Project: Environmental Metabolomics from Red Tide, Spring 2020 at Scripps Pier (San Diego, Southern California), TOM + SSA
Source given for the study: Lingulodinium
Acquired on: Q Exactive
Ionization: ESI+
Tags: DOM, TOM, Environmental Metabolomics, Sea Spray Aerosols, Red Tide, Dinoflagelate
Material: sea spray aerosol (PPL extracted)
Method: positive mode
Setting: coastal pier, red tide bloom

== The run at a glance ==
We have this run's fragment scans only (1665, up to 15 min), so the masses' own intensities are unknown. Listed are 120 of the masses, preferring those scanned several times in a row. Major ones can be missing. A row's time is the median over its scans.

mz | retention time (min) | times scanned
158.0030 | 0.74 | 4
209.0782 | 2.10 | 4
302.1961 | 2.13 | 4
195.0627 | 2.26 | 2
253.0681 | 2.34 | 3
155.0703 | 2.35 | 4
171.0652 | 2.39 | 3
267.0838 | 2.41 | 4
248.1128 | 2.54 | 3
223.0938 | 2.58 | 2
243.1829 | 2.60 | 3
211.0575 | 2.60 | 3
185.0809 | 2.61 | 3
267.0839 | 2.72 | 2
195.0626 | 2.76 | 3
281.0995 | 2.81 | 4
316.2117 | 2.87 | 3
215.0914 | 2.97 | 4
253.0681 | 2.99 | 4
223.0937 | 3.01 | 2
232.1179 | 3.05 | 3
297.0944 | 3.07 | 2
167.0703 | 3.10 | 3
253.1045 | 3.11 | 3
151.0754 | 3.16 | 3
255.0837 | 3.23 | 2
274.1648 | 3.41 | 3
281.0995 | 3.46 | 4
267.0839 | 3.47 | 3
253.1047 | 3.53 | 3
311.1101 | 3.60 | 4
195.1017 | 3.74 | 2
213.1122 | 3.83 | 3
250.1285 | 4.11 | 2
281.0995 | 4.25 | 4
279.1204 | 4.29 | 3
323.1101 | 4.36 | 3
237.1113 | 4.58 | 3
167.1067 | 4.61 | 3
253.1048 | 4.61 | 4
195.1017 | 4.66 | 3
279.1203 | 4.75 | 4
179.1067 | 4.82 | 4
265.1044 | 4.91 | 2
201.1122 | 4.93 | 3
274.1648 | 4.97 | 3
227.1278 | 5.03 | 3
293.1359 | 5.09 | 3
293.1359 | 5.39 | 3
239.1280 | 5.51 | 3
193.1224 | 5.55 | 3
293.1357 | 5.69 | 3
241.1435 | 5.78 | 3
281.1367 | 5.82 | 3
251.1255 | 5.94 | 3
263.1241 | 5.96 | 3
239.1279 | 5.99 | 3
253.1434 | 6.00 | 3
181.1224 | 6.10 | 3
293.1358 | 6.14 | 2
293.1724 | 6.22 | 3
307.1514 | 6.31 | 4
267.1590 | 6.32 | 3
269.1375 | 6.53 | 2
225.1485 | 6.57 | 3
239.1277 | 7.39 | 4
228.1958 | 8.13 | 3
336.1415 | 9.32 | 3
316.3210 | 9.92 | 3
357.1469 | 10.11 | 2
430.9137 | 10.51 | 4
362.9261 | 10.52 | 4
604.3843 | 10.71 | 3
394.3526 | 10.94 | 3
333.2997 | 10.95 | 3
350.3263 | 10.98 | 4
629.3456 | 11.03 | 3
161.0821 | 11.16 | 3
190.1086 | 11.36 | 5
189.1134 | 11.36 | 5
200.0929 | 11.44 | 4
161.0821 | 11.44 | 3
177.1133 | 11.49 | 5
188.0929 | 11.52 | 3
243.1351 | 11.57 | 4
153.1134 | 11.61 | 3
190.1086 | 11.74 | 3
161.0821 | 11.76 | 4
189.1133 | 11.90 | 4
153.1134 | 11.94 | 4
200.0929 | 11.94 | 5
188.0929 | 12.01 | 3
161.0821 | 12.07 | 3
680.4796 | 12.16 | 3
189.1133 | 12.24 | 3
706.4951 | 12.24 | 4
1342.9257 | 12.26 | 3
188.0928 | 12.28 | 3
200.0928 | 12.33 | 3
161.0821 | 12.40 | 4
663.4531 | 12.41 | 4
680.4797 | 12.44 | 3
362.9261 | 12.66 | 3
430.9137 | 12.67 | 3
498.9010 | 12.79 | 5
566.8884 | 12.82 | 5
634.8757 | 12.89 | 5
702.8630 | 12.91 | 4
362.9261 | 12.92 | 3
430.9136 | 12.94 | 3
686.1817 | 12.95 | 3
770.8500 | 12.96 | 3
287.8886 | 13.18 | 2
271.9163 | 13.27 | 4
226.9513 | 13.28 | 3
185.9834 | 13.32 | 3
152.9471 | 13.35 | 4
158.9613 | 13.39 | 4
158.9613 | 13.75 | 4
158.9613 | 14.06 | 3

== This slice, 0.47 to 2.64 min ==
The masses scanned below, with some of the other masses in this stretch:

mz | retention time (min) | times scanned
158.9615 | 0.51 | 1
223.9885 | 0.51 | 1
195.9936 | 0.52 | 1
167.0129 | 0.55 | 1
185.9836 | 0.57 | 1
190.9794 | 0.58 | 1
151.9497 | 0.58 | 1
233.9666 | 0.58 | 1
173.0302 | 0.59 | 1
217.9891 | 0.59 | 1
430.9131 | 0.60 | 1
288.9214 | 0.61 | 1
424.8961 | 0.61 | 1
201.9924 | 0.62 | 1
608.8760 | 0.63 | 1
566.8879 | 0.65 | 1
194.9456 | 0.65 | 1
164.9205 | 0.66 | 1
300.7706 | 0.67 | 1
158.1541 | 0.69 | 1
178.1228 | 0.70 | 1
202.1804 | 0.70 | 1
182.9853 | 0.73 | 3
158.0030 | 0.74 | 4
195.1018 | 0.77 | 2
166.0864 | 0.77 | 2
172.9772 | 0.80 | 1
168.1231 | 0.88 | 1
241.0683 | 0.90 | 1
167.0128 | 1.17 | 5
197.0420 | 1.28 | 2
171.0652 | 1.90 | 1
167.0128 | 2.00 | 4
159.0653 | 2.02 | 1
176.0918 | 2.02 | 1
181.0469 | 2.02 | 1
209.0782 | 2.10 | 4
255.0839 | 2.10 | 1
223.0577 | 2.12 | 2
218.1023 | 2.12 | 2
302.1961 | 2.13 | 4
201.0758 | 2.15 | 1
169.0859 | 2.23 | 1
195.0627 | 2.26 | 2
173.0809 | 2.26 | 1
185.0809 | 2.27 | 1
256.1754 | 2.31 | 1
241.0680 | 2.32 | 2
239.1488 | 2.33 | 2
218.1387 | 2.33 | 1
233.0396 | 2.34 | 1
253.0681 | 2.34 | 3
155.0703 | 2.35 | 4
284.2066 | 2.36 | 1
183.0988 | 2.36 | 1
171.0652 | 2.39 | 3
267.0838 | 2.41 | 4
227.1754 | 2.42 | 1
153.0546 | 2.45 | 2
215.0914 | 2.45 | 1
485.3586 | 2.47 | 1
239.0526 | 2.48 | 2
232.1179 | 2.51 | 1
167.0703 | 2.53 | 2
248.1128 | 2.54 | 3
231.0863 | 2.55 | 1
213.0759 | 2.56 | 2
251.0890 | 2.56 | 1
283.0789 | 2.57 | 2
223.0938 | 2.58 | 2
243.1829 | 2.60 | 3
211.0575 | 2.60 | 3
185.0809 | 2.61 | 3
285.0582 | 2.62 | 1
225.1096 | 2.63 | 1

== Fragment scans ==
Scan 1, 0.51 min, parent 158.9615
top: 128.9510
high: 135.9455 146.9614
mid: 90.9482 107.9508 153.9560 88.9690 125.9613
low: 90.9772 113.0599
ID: Reads as salt cluster ion. Confidence 0.80.

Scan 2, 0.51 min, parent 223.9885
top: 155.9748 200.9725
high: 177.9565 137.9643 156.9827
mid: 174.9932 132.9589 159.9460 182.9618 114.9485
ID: Reads as inorganic or metal-containing ion. Confidence 0.80.

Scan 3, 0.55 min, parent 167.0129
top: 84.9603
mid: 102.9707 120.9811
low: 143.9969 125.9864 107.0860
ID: Reads as inorganic or metal-containing ion. Confidence 0.80.

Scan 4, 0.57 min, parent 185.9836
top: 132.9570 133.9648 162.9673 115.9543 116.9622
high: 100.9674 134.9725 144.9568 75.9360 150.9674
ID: Reads as inorganic or metal-containing ion. Confidence 0.80.

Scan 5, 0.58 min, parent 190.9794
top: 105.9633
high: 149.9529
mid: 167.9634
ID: Reads as inorganic or metal-containing ion. Confidence 0.80.

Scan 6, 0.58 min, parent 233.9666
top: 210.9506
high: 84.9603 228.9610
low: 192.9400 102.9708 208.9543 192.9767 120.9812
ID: Reads as inorganic or metal-containing ion. Confidence 0.80.

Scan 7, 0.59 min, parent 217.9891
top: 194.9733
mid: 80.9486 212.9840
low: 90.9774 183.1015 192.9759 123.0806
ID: Reads as inorganic or metal-containing ion. Confidence 0.80.

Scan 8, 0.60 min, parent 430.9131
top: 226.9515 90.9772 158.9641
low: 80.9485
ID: Reads as salt cluster ion. Confidence 0.84.

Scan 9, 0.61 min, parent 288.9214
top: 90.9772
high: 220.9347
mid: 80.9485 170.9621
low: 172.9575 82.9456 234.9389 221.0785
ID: Reads as inorganic or metal-containing ion. Confidence 0.80.

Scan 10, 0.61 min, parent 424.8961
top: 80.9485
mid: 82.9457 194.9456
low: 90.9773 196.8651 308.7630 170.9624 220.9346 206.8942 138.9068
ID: Reads as inorganic or metal-containing ion. Confidence 0.80.

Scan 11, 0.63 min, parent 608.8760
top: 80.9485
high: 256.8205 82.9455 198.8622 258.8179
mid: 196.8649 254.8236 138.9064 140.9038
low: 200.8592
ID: Reads as inorganic or metal-containing ion. Confidence 0.80.

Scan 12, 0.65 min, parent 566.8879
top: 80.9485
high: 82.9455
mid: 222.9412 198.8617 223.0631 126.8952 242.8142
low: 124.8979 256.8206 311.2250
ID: Reads as salt cluster ion. Confidence 0.80.

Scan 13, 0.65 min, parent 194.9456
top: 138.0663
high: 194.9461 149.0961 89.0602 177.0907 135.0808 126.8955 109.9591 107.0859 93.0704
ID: Reads as inorganic or metal-containing ion. This scan alone may not settle the call. Confidence 0.78.

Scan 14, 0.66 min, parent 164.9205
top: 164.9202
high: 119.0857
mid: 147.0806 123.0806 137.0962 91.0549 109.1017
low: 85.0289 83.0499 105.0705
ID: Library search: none. No confident formula.

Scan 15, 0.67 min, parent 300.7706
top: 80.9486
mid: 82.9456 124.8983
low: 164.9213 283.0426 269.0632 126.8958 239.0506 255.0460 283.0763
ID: Reads as inorganic or metal-containing ion. Confidence 0.80.

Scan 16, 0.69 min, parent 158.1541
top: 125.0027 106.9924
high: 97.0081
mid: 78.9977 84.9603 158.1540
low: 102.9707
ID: Tentative composition C9H20NO+. The call may need more than this one scan. Some main peaks are unassigned, so the spectrum may be mixed.

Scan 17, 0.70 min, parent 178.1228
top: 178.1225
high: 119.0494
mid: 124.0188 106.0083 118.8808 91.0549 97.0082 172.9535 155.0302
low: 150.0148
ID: Tentative composition C11H16NO+.

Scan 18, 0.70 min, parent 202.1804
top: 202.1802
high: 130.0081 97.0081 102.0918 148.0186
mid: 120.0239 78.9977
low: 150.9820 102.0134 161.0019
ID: Ion formula C11H24NO2+; adduct and structure open. Some main peaks are unassigned, so the spectrum may be mixed.

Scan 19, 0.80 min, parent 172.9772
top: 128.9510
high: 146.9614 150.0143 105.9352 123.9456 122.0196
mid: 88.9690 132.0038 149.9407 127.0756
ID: Reads as inorganic or metal-containing ion. Confidence 0.80.

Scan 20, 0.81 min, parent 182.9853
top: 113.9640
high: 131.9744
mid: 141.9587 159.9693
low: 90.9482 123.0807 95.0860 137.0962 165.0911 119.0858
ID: Reads as iron adduct ion (FeC5H7N2O2+). This scan alone may not settle the call. Confidence 0.92.

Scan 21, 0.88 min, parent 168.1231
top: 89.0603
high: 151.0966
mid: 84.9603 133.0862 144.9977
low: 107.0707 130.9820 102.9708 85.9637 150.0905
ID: [M+NH4]+ of C6H14O4, probably Triethylene glycol, OCCOCCOCCO. Confidence 0.81. Class: Organooxygen compounds.
Ranked candidates for C6H14O4 [M+NH4]+:
  81% Triethylene glycol, OCCOCCOCCO
  19% not listed
Assigned peaks:
  151.0966 C6H15O4+ (loss of NH3)
  133.0862 C6H13O3+ (loss of H2O + NH3)
  107.0707 C4H11O3+ (piece *OCCOCCO)
  89.0603 C4H9O2+ (piece *CCOCCO)

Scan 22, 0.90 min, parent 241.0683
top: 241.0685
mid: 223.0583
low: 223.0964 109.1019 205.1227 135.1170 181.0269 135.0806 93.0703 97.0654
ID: Tentative composition C9H14NaO6+. Confidence 0.84.
Assigned peaks:
  241.0685 C9H14NaO6+ (precursor)
  223.0583 C9H12NaO5+ (loss of H2O)
  97.0654 C6H9O+ (loss of C3H5NaO5)
  93.0703 C7H9+ (loss of C2H5NaO6)

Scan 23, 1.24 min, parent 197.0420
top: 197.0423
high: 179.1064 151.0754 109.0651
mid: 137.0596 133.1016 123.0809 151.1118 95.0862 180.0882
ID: Tentative composition C7H10NaO5+. Some main peaks are unassigned, so the spectrum may be mixed.

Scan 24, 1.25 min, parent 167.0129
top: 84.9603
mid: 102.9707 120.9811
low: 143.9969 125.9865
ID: Reads as inorganic or metal-containing ion. Confidence 0.80.

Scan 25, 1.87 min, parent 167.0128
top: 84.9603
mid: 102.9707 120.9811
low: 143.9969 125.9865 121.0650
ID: Reads as inorganic or metal-containing ion. Confidence 0.80.

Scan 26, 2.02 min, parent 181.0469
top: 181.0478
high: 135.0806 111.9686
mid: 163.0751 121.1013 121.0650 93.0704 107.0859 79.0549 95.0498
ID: Ion formula C7H10NaO4+; adduct and structure open. Possibly formed in the source.

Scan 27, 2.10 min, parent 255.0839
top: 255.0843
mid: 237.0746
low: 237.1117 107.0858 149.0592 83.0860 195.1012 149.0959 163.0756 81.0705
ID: Tentative composition C10H16NaO6+. Confidence 0.82.
Assigned peaks:
  255.0843 C10H16NaO6+ (precursor)
  237.0746 C10H14NaO5+ (loss of H2O)
  163.0756 C10H11O2+
  107.0858 C8H11+ (loss of C2H5NaO6)
  83.0860 C6H11+ (loss of C4H5NaO6)
  81.0705 C6H9+ (loss of C4H7NaO6)

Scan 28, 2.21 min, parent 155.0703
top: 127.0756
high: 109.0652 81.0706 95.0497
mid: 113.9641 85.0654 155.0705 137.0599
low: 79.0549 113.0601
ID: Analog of 4-hydroxyphenylacetic acid (O=C(O)Cc1ccc(O)cc1); mass difference +2.0157, +H2. Formula C8H10O3, [M+H]+. The link is tentative.
Assigned peaks:
  155.0705 C8H11O3+ (precursor)
  127.0756 C7H11O2+ (loss of CO)
  113.0601 C6H9O2+ (loss of C2H2O)
  109.0652 C7H9O+ (loss of CH2O2)
  95.0497 C6H7O+ (loss of C2H4O2)
  85.0654 C5H9O+ (loss of C3H2O2)
  81.0706 C6H9+ (loss of C2H2O3)
  79.0549 C6H7+ (loss of C2H4O3)

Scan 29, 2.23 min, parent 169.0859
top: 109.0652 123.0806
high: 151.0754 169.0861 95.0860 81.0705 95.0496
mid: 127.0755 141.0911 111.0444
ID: Ion formula C9H13O3+; adduct and structure open. Confidence 1.00.
Ranked candidates for C9H12O3 [M+H]+:
  9% 3-methyl-2-(3-oxobutyl)-2H-furan-5-one, CC(=O)CCC1OC(=O)C=C1C
  4% Epoxyoxophorone, CC1(C)CC(=O)C2OC2(C)C1=O
  3% 2-(3-oxobutyl)cyclopentane-1,3-dione, CC(=O)CCC1C(=O)CCC1=O
  3% CC(=O)CCC1=C(C)COC1=O (in silico)
  81% not listed
Assigned peaks:
  169.0861 C9H13O3+ (precursor)
  151.0754 C9H11O2+ (loss of H2O)
  141.0911 C8H13O2+ (loss of CO)
  127.0755 C7H11O2+ (loss of C2H2O)
  123.0806 C8H11O+ (loss of CH2O2)
  111.0444 C6H7O2+ (loss of C3H6O)
  109.0652 C7H9O+ (loss of C2H4O2)
  95.0860 C7H11+ (loss of C2H2O3)
  95.0496 C6H7O+ (loss of C3H6O2)
  81.0705 C6H9+ (loss of C3H4O3)

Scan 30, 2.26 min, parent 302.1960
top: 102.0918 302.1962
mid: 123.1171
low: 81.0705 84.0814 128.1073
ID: C15H28NO5+; most likely C15H27NO5 as [M+H]+. No structure assigned. Confidence 0.99.
Ranked candidates for C15H27NO5 [M+H]+:
  54% CC1(C)CC(OC(=O)CCC(=O)O)CC(C)(C)N1CCO
  5% CC1(C)CC(O)CC(C)(C)N1CCOC(=O)CCC(=O)O
  4% CCON1C(C)(C)CC(OC(=O)CCC(=O)O)CC1(C)C
  3% CC(O)N1C(C)(C)CC(OC(=O)CCC(=O)O)CC1(C)C
  34% not listed
Assigned peaks:
  302.1962 C15H28NO5+ (precursor)
  123.1171 C9H15+ (loss of C6H13NO5)
  102.0918 C5H12NO+
  84.0814 C5H10N+
  81.0705 C6H9+

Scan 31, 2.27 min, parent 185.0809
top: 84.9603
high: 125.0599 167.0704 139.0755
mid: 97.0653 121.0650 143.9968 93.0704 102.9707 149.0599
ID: C9H13O4+; most likely C9H12O4 as [M+H]+. No structure assigned. Confidence 0.78.
Assigned peaks:
  167.0704 C9H11O3+ (loss of H2O)
  149.0599 C9H9O2+ (loss of 2 H2O)
  139.0755 C8H11O2+ (loss of CH2O2)
  125.0599 C7H9O2+ (loss of C2H4O2)
  121.0650 C8H9O+ (loss of CH2O2 + H2O)
  97.0653 C6H9O+ (loss of C3H4O3)
  93.0704 C7H9+ (loss of C2H4O4)

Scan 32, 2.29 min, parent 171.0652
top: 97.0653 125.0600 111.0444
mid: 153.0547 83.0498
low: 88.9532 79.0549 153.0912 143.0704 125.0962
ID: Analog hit: Terrein | CCCC1CC(=O)C(=O)C1=O | [M+H]+ | delta +15.9949 | +O. So [M+H]+ of C8H10O4. The formula is firmer than the structure.
Assigned peaks:
  153.0547 C8H9O3+ (loss of H2O)
  143.0704 C7H11O3+ (loss of CO)
  125.0600 C7H9O2+ (loss of CH2O2)
  111.0444 C6H7O2+ (loss of C2H4O2)
  97.0653 C6H9O+ (loss of C2H2O3)
  83.0498 C5H7O+ (loss of C3H4O3)
  79.0549 C6H7+ (loss of C2H4O4)

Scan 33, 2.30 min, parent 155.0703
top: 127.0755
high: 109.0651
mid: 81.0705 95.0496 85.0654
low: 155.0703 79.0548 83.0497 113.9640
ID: Ion formula C8H11O3+; adduct and structure open. Confidence 1.00.
Assigned peaks:
  155.0703 C8H11O3+ (precursor)
  127.0755 C7H11O2+ (loss of CO)
  109.0651 C7H9O+ (loss of CH2O2)
  95.0496 C6H7O+ (loss of C2H4O2)
  85.0654 C5H9O+ (loss of C3H2O2)
  81.0705 C6H9+ (loss of C2H2O3)
  79.0548 C6H7+ (loss of C2H4O3)

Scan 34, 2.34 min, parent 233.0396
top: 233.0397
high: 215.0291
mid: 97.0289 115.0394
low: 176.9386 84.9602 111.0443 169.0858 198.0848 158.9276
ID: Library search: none. Tentative formulas, best first: C9H14O3PS+ 0.21. Losses from the precursor: H2O to 215.0291.

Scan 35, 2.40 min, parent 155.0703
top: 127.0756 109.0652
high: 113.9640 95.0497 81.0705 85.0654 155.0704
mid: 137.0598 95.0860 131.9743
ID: Ion formula C8H11O3+; adduct and structure open. Confidence 0.99.
Assigned peaks:
  155.0704 C8H11O3+ (precursor)
  137.0598 C8H9O2+ (loss of H2O)
  127.0756 C7H11O2+ (loss of CO)
  109.0652 C7H9O+ (loss of CH2O2)
  95.0497 C6H7O+ (loss of C2H4O2)
  85.0654 C5H9O+ (loss of C3H2O2)
  81.0705 C6H9+ (loss of C2H2O3)

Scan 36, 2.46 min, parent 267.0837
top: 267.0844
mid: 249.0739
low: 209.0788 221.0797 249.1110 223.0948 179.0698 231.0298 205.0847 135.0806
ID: Ion formula C11H16NaO6+; adduct and structure open. Confidence 0.91.
Assigned peaks:
  267.0844 C11H16NaO6+ (precursor)
  249.0739 C11H14NaO5+ (loss of H2O)
  223.0948 C10H16NaO4+ (loss of CO2)
  221.0797 C10H14NaO4+ (loss of CH2O2)
  209.0788 C9H14NaO4+ (loss of C2H2O2)
  205.0847 C10H14NaO3+ (loss of CH2O3)
  179.0698 C10H11O3+
  135.0806 C9H11O+ (loss of C2H5NaO5)

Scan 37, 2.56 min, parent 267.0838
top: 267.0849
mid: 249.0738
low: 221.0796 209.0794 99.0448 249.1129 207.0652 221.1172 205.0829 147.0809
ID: C11H16NaO6+; most likely C11H16O6 as [M+Na]+. No structure assigned. Confidence 0.96.
Assigned peaks:
  267.0849 C11H16NaO6+ (precursor)
  249.0738 C11H14NaO5+ (loss of H2O)
  221.0796 C10H14NaO4+ (loss of CH2O2)
  209.0794 C9H14NaO4+ (loss of C2H2O2)
  207.0652 C11H11O4+
  147.0809 C10H11O+
  99.0448 C5H7O2+ (loss of C6H9NaO4)

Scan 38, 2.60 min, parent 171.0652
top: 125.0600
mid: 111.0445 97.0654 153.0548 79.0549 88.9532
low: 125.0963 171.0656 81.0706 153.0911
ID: Ion formula C8H11O4+; adduct and structure open. Confidence 1.00.
Assigned peaks:
  171.0656 C8H11O4+ (precursor)
  153.0548 C8H9O3+ (loss of H2O)
  125.0600 C7H9O2+ (loss of CH2O2)
  111.0445 C6H7O2+ (loss of C2H4O2)
  97.0654 C6H9O+ (loss of C2H2O3)
  81.0706 C6H9+ (loss of C2H2O4)
  79.0549 C6H7+ (loss of C2H4O4)

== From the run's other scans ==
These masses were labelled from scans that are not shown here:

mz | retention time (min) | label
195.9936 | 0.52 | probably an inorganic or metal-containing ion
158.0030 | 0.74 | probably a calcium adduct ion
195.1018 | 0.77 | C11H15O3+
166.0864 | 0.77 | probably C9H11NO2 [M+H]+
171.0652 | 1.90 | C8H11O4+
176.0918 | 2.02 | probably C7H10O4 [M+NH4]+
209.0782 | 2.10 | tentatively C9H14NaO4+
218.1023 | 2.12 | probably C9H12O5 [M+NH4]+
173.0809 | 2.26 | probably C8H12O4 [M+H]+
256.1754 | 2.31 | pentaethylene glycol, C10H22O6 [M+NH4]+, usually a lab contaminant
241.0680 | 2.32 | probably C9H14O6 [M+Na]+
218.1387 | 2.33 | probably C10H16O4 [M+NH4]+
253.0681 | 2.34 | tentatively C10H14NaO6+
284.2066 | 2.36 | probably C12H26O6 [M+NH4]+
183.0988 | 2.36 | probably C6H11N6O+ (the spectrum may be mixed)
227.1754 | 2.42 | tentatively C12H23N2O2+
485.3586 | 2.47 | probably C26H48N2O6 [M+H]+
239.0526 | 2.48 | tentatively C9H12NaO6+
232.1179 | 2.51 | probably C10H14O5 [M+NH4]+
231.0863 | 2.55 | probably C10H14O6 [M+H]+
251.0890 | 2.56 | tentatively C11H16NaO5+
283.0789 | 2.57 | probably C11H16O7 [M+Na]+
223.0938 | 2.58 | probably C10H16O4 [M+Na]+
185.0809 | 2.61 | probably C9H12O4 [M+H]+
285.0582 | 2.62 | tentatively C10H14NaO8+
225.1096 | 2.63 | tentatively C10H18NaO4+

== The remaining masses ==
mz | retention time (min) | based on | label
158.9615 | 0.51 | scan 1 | probably a salt cluster ion
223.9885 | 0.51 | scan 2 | probably an inorganic or metal-containing ion
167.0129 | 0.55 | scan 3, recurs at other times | probably an inorganic or metal-containing ion (perhaps background, or a peak's tail)
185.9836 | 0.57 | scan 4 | probably an inorganic or metal-containing ion
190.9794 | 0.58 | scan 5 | probably an inorganic or metal-containing ion
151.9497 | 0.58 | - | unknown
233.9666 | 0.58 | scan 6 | probably an inorganic or metal-containing ion
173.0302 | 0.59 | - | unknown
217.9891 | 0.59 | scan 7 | probably an inorganic or metal-containing ion
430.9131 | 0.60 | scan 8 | probably a salt cluster ion
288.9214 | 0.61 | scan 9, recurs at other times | probably an inorganic or metal-containing ion (perhaps background, or a peak's tail)
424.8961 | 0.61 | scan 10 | probably an inorganic or metal-containing ion
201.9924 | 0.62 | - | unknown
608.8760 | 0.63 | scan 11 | probably an inorganic or metal-containing ion
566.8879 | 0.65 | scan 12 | probably a salt cluster ion
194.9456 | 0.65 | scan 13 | probably an inorganic or metal-containing ion
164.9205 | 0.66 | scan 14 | unknown
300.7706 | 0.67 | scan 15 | probably an inorganic or metal-containing ion
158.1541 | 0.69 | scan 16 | tentatively C9H20NO+ (the spectrum may be mixed)
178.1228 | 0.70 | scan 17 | tentatively C11H16NO+
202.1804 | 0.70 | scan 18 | probably C11H24NO2+ (the spectrum may be mixed)
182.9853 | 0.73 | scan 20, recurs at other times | probably an iron adduct ion (perhaps background, or a peak's tail)
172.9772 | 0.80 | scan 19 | probably an inorganic or metal-containing ion
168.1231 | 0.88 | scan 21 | likely Triethylene glycol, C6H14O4 [M+NH4]+, usually a lab contaminant
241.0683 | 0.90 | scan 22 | tentatively C9H14NaO6+
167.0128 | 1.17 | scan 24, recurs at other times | probably an inorganic or metal-containing ion (perhaps background, or a peak's tail)
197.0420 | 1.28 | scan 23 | tentatively C7H10NaO5+ (the spectrum may be mixed)
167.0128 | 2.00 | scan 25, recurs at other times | probably an inorganic or metal-containing ion (perhaps background, or a peak's tail)
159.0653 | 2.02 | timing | probably [M+H]+ of the molecule that gives 176.0918 (C7H10O4)
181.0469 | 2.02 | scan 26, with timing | probably [M+Na]+ of the molecule that gives 176.0918 (C7H10O4)
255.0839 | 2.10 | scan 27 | tentatively C10H16NaO6+
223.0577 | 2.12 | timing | probably [M+Na]+ of the molecule that gives 218.1023 (C9H12O5)
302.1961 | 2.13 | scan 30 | probably C15H27NO5 [M+H]+
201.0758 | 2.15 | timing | probably [M+H]+ of the molecule that gives 218.1023 (C9H12O5)
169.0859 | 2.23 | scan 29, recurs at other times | C9H13O3+ (perhaps background, or a peak's tail)
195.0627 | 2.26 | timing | probably [M+Na]+ of the molecule that gives 173.0809 (C8H12O4)
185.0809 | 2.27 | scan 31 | probably C9H12O4 [M+H]+
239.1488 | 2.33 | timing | probably [M+H]+ of the molecule that gives 256.1754 (pentaethylene glycol), usually a lab contaminant
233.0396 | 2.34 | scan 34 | unknown
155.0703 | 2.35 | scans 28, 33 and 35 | probably C8H10O3 [M+H]+
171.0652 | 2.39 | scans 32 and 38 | probably C8H10O4 [M+H]+
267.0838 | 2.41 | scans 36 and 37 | probably C11H16O6 [M+Na]+
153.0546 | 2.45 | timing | probably [M+H-H2O]+ of the molecule that gives 171.0652 (C8H10O4)
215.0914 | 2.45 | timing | probably [M+H]+ of the molecule that gives 232.1179 (C10H14O5)
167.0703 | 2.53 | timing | probably [M+H-H2O]+ of the molecule that gives 185.0809 (C9H12O4)
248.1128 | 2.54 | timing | probably [M+NH4]+ of the molecule that gives 231.0863 (C10H14O6)
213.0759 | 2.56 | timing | probably [M+H-H2O]+ of the molecule that gives 231.0863 (C10H14O6)
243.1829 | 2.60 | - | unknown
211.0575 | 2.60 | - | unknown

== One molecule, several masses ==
- At 2.02 min, 3 masses probably come from one molecule, C7H10O4: 176.0918 [M+NH4]+, 159.0653 [M+H]+ and 181.0469 [M+Na]+.
- At 2.12 min, 3 masses probably come from one molecule, C9H12O5: 218.1023 [M+NH4]+, 201.0758 [M+H]+ and 223.0577 [M+Na]+.
- At 2.26 min, 2 masses probably come from one molecule, C8H12O4: 173.0809 [M+H]+ and 195.0627 [M+Na]+.
- At 2.31 min, 2 masses probably come from one molecule, pentaethylene glycol (C10H22O6), usually a lab contaminant: 256.1754 [M+NH4]+ and 239.1488 [M+H]+.
- At 2.39 min, 2 masses probably come from one molecule, C8H10O4: 171.0652 [M+H]+ and 153.0546 [M+H-H2O]+.
- At 2.51 min, 2 masses probably come from one molecule, C10H14O5: 232.1179 [M+NH4]+ and 215.0914 [M+H]+.
- At 2.55 min, 3 masses probably come from one molecule, C10H14O6: 231.0863 [M+H]+, 248.1128 [M+NH4]+ and 213.0759 [M+H-H2O]+.
- At 2.61 min, 2 masses probably come from one molecule, C9H12O4: 185.0809 [M+H]+ and 167.0703 [M+H-H2O]+.